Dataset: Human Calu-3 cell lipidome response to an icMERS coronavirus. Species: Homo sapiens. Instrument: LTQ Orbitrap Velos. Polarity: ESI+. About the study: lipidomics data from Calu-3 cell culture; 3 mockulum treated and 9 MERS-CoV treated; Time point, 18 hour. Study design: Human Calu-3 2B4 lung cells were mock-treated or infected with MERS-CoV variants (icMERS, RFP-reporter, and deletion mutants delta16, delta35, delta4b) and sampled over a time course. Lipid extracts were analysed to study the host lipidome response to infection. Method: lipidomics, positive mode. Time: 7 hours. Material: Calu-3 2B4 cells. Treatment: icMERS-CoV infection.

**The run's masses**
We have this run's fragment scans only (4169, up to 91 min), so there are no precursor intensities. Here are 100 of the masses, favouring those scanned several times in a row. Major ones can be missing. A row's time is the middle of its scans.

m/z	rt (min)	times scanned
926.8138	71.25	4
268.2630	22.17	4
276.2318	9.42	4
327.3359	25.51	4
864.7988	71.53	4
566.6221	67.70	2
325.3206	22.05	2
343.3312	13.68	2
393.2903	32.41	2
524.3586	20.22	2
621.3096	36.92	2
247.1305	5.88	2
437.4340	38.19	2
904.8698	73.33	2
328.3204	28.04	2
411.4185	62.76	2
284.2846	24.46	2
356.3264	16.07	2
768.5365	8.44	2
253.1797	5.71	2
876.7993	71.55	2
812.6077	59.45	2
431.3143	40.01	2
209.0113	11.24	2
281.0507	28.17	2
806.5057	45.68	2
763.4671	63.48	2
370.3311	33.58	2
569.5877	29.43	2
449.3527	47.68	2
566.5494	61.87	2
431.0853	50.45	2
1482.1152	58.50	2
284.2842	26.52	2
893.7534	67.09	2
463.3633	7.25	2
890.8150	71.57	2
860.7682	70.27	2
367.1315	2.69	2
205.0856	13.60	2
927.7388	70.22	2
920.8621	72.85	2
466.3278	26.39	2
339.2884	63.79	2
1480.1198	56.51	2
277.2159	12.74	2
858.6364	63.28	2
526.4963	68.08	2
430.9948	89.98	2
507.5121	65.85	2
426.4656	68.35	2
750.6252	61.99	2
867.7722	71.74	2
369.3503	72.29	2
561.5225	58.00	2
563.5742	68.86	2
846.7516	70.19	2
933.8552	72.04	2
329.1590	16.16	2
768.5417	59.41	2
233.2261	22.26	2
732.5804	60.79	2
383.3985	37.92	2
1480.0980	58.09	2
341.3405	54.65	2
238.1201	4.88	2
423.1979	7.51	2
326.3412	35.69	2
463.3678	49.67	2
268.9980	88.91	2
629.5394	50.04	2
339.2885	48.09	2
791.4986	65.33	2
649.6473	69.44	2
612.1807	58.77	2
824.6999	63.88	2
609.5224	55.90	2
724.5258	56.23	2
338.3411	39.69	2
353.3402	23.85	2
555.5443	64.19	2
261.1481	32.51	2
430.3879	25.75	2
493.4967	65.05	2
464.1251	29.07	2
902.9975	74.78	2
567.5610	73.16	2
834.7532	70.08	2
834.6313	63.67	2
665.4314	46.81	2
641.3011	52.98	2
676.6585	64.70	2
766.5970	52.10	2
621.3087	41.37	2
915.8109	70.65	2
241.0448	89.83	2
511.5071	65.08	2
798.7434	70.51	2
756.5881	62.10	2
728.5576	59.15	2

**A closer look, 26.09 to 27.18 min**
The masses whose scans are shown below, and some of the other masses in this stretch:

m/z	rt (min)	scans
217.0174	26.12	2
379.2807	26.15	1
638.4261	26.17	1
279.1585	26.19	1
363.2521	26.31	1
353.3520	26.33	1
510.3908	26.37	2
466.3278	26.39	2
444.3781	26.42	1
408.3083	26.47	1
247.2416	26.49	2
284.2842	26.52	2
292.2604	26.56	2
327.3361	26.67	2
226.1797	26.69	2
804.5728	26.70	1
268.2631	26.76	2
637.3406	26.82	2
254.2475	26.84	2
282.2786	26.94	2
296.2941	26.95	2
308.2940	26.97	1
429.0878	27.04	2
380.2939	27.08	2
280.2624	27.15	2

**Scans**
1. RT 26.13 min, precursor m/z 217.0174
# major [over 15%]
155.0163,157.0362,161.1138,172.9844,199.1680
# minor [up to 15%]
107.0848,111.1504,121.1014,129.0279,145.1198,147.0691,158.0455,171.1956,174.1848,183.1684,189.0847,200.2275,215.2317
Unknown.

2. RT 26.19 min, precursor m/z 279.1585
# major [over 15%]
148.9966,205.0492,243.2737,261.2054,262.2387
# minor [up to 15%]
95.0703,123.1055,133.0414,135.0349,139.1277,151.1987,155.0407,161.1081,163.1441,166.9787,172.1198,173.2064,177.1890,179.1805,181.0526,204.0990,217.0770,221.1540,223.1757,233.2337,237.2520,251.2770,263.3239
Ion formula C16H23O4+; adduct and structure open. This scan alone may not settle the call. Some main peaks are unassigned, so the spectrum may be mixed.

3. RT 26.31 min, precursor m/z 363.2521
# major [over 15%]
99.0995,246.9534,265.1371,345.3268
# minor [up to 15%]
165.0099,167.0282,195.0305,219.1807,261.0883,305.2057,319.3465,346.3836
Ion formula probably C22H35O4+. This scan alone may not settle the call. Some main peaks are unassigned, so the spectrum may be mixed.

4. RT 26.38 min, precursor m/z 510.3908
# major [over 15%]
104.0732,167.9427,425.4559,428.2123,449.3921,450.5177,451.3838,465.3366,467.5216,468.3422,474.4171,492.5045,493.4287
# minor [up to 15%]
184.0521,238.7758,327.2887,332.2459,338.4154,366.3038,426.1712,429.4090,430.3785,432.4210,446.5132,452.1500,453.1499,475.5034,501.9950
Ion formula probably C26H57NO6P+.

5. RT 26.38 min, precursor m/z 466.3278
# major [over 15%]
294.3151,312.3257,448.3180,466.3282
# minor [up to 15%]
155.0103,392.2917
Ion C23H49NO6P+, likely [M+H]+ of C23H48NO6P; structure open. Confidence 0.98.
Peaks:
- 466.3282 precursor
- 448.3180 C23H47NO5P+
- 392.2917 C20H43NO4P+
- 312.3257 C20H42NO+
- 294.3151 C20H40N+
- 155.0103 C3H8O5P+

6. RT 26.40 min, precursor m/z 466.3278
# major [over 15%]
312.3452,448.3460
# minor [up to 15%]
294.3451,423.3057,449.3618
Ion formula C23H49NO6P+; adduct and structure open. This scan alone may not settle the call. Some main peaks are unassigned, so the spectrum may be mixed.

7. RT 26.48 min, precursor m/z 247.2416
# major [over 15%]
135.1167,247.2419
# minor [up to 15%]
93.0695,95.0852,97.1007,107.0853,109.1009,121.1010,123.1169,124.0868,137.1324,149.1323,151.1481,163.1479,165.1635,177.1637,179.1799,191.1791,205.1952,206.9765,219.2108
Ion formula C18H31+; adduct and structure open. Confidence 1.00.
Peaks:
- 247.2419 precursor
- 219.2108 C16H27+
- 205.1952 C15H25+
- 191.1791 C14H23+
- 179.1799 C13H23+
- 177.1637 C13H21+
- 165.1635 C12H21+
- 163.1479 C12H19+
- 151.1481 C11H19+
- 149.1323 C11H17+
- 137.1324 C10H17+
- 135.1167 C10H15+
- 123.1169 C9H15+
- 121.1010 C9H13+
- 109.1009 C8H13+
- 107.0853 C8H11+
- 97.1007 C7H13+
- 95.0852 C7H11+
- 93.0695 C7H9+

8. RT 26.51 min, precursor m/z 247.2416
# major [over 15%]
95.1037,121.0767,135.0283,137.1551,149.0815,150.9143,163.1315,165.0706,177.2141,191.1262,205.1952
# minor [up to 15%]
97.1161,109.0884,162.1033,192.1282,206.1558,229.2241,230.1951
Ion formula C18H31+; adduct and structure open. This scan alone may not settle the call. Some main peaks are unassigned, so the spectrum may be mixed.

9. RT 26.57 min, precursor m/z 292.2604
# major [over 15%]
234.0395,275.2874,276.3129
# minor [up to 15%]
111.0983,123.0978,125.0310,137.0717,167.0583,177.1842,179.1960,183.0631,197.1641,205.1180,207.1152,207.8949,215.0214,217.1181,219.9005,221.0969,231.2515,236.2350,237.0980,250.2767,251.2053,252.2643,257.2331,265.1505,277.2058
Ion formula probably C17H35NNaO+. Another ion of the same compound would help confirm this. Some main peaks are unassigned, so the spectrum may be mixed.

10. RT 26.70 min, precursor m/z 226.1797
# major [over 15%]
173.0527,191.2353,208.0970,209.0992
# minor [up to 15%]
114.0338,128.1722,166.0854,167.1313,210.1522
Ion formula C13H24NO2+; adduct and structure open. This scan alone may not settle the call. Some main peaks are unassigned, so the spectrum may be mixed.

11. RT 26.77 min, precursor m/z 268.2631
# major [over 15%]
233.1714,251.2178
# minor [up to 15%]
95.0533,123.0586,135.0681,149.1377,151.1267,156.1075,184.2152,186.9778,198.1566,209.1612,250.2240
Ion formula C17H34NO+; adduct and structure open. This scan alone may not settle the call. Some main peaks are unassigned, so the spectrum may be mixed.

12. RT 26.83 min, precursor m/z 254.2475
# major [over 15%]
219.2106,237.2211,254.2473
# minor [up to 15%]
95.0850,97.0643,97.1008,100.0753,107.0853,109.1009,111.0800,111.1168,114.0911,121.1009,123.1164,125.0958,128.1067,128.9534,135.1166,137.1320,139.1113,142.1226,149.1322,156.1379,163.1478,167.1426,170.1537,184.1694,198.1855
Ion C16H32NO+, likely [M+H]+ of C16H31NO; structure open. Confidence 0.91. Likely class: Fatty Acyls.
Peaks:
- 254.2473 precursor
- 237.2211 C16H29O+
- 219.2106 C16H27+
- 198.1855 C12H24NO+
- 184.1694 C11H22NO+
- 170.1537 C10H20NO+
- 167.1426 C11H19O+
- 156.1379 C9H18NO+
- 142.1226 C8H16NO+
- 139.1113 C9H15O+
- 137.1320 C10H17+
- 135.1166 C10H15+
- 128.1067 C7H14NO+
- 125.0958 C8H13O+
- 123.1164 C9H15+
- 121.1009 C9H13+
- 114.0911 C6H12NO+
- 111.1168 C8H15+
- 111.0800 C7H11O+
- 109.1009 C8H13+
- 107.0853 C8H11+
- 100.0753 C5H10NO+
- 97.1008 C7H13+
- 97.0643 C6H9O+
- 95.0850 C7H11+

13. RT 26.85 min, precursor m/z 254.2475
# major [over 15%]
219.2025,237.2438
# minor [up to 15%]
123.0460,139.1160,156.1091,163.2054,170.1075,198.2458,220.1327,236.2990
Ion C16H32NO+, likely [M+H]+ of C16H31NO; structure open. Confidence 0.85. Likely class: Fatty Acyls. This scan alone may not settle the call.

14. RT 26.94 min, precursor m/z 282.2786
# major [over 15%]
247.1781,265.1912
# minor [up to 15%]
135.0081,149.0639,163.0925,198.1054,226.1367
Ion formula C18H36NO+; adduct and structure open. This scan alone may not settle the call. Some main peaks are unassigned, so the spectrum may be mixed.

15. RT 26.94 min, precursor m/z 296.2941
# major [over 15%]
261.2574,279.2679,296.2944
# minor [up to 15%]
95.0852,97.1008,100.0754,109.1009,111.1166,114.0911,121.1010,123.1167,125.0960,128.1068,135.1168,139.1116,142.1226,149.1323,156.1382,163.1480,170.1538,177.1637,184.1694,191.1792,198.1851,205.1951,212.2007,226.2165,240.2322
Ion formula C19H38NO+; adduct and structure open. Confidence 1.00. Likely class: Fatty Acyls.
Peaks:
- 296.2944 precursor
- 279.2679 C19H35O+
- 261.2574 C19H33+
- 240.2322 C15H30NO+
- 226.2165 C14H28NO+
- 212.2007 C13H26NO+
- 198.1851 C12H24NO+
- 184.1694 C11H22NO+
- 170.1538 C10H20NO+
- 156.1382 C9H18NO+
- 149.1323 C11H17+
- 142.1226 C8H16NO+
- 139.1116 C9H15O+
- 135.1168 C10H15+
- 128.1068 C7H14NO+
- 125.0960 C8H13O+
- 123.1167 C9H15+
- 121.1010 C9H13+
- 114.0911 C6H12NO+
- 111.1166 C8H15+
- 109.1009 C8H13+
- 100.0754 C5H10NO+
- 97.1008 C7H13+
- 95.0852 C7H11+

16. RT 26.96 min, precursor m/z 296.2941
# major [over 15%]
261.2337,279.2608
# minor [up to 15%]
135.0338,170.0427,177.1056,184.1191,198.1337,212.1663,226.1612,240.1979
Ion formula C19H38NO+; adduct and structure open. This scan alone may not settle the call. Some main peaks are unassigned, so the spectrum may be mixed.

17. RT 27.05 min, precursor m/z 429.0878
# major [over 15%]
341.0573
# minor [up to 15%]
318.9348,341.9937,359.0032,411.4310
Reads as siloxane background ion. This scan alone may not settle the call. Confidence 0.93.

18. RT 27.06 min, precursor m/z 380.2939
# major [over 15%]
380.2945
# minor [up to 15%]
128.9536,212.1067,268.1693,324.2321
Ion C26H38NO+, likely [M+H]+ of C26H37NO; structure open. Confidence 0.92.
Peaks:
- 380.2945 precursor
- 324.2321 C22H30NO+
- 268.1693 C18H22NO+
- 212.1067 C14H14NO+
Structure candidates for C26H37NO [M+H]+, most likely first:
- 2-phenyl-N-(2,4,6-tritert-butylphenyl)acetamide, CC(C)(C)c1cc(C(C)(C)C)c(NC(=O)Cc2ccccc2)c(C(C)(C)C)c1 22%
- Cc1ccc(C(=O)Nc2c(C(C)(C)C)cc(C(C)(C)C)cc2C(C)(C)C)cc1 (in silico) 4%
- other 74%

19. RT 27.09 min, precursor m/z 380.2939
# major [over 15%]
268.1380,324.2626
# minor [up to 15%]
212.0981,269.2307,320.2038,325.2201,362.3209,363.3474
Ion formula C26H38NO+; adduct and structure open. This scan alone may not settle the call.

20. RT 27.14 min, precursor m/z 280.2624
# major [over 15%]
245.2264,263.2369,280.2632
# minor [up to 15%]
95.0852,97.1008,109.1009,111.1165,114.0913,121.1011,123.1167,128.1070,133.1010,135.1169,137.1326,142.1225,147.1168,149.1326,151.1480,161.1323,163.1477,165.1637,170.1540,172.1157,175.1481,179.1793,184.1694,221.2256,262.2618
Ion formula C18H34NO+; adduct and structure open. Confidence 1.00.
Peaks:
- 280.2632 precursor
- 263.2369 C18H31O+
- 245.2264 C18H29+
- 184.1694 C11H22NO+
- 179.1793 C13H23+
- 165.1637 C12H21+
- 163.1477 C12H19+
- 151.1480 C11H19+
- 149.1326 C11H17+
- 147.1168 C11H15+
- 142.1225 C8H16NO+
- 137.1326 C10H17+
- 135.1169 C10H15+
- 133.1010 C10H13+
- 128.1070 C7H14NO+
- 123.1167 C9H15+
- 121.1011 C9H13+
- 114.0913 C6H12NO+
- 111.1165 C8H15+
- 109.1009 C8H13+
- 97.1008 C7H13+
- 95.0852 C7H11+

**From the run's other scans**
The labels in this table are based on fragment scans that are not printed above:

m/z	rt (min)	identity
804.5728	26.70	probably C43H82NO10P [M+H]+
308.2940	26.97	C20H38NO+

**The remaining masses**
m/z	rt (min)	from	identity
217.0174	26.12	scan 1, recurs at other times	not assigned (perhaps background, or a peak's tail)
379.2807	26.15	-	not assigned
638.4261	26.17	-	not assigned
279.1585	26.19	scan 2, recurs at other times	probably C16H23O4+ (the spectrum may be mixed) (perhaps background, or a peak's tail)
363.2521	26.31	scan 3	tentatively C22H35O4+ (the spectrum may be mixed)
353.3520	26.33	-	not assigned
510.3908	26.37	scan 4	tentatively C26H57NO6P+
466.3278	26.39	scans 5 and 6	probably C23H48NO6P [M+H]+
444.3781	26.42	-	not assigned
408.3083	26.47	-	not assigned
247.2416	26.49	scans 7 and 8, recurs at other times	C18H31+ (perhaps background, or a peak's tail)
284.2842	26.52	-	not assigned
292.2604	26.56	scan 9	tentatively C17H35NNaO+ (the spectrum may be mixed)
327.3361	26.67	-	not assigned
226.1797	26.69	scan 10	probably C13H24NO2+ (the spectrum may be mixed)
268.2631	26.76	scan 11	probably C17H34NO+ (the spectrum may be mixed)
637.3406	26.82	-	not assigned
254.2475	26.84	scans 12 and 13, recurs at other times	probably C16H31NO [M+H]+ (perhaps background, or a peak's tail)
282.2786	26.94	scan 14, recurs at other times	probably C18H36NO+ (the spectrum may be mixed) (perhaps background, or a peak's tail)
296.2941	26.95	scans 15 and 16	C19H38NO+
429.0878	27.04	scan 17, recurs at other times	probably a siloxane background ion (perhaps background, or a peak's tail)
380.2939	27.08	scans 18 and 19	probably C26H37NO [M+H]+
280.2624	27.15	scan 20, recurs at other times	C18H34NO+ (perhaps background, or a peak's tail)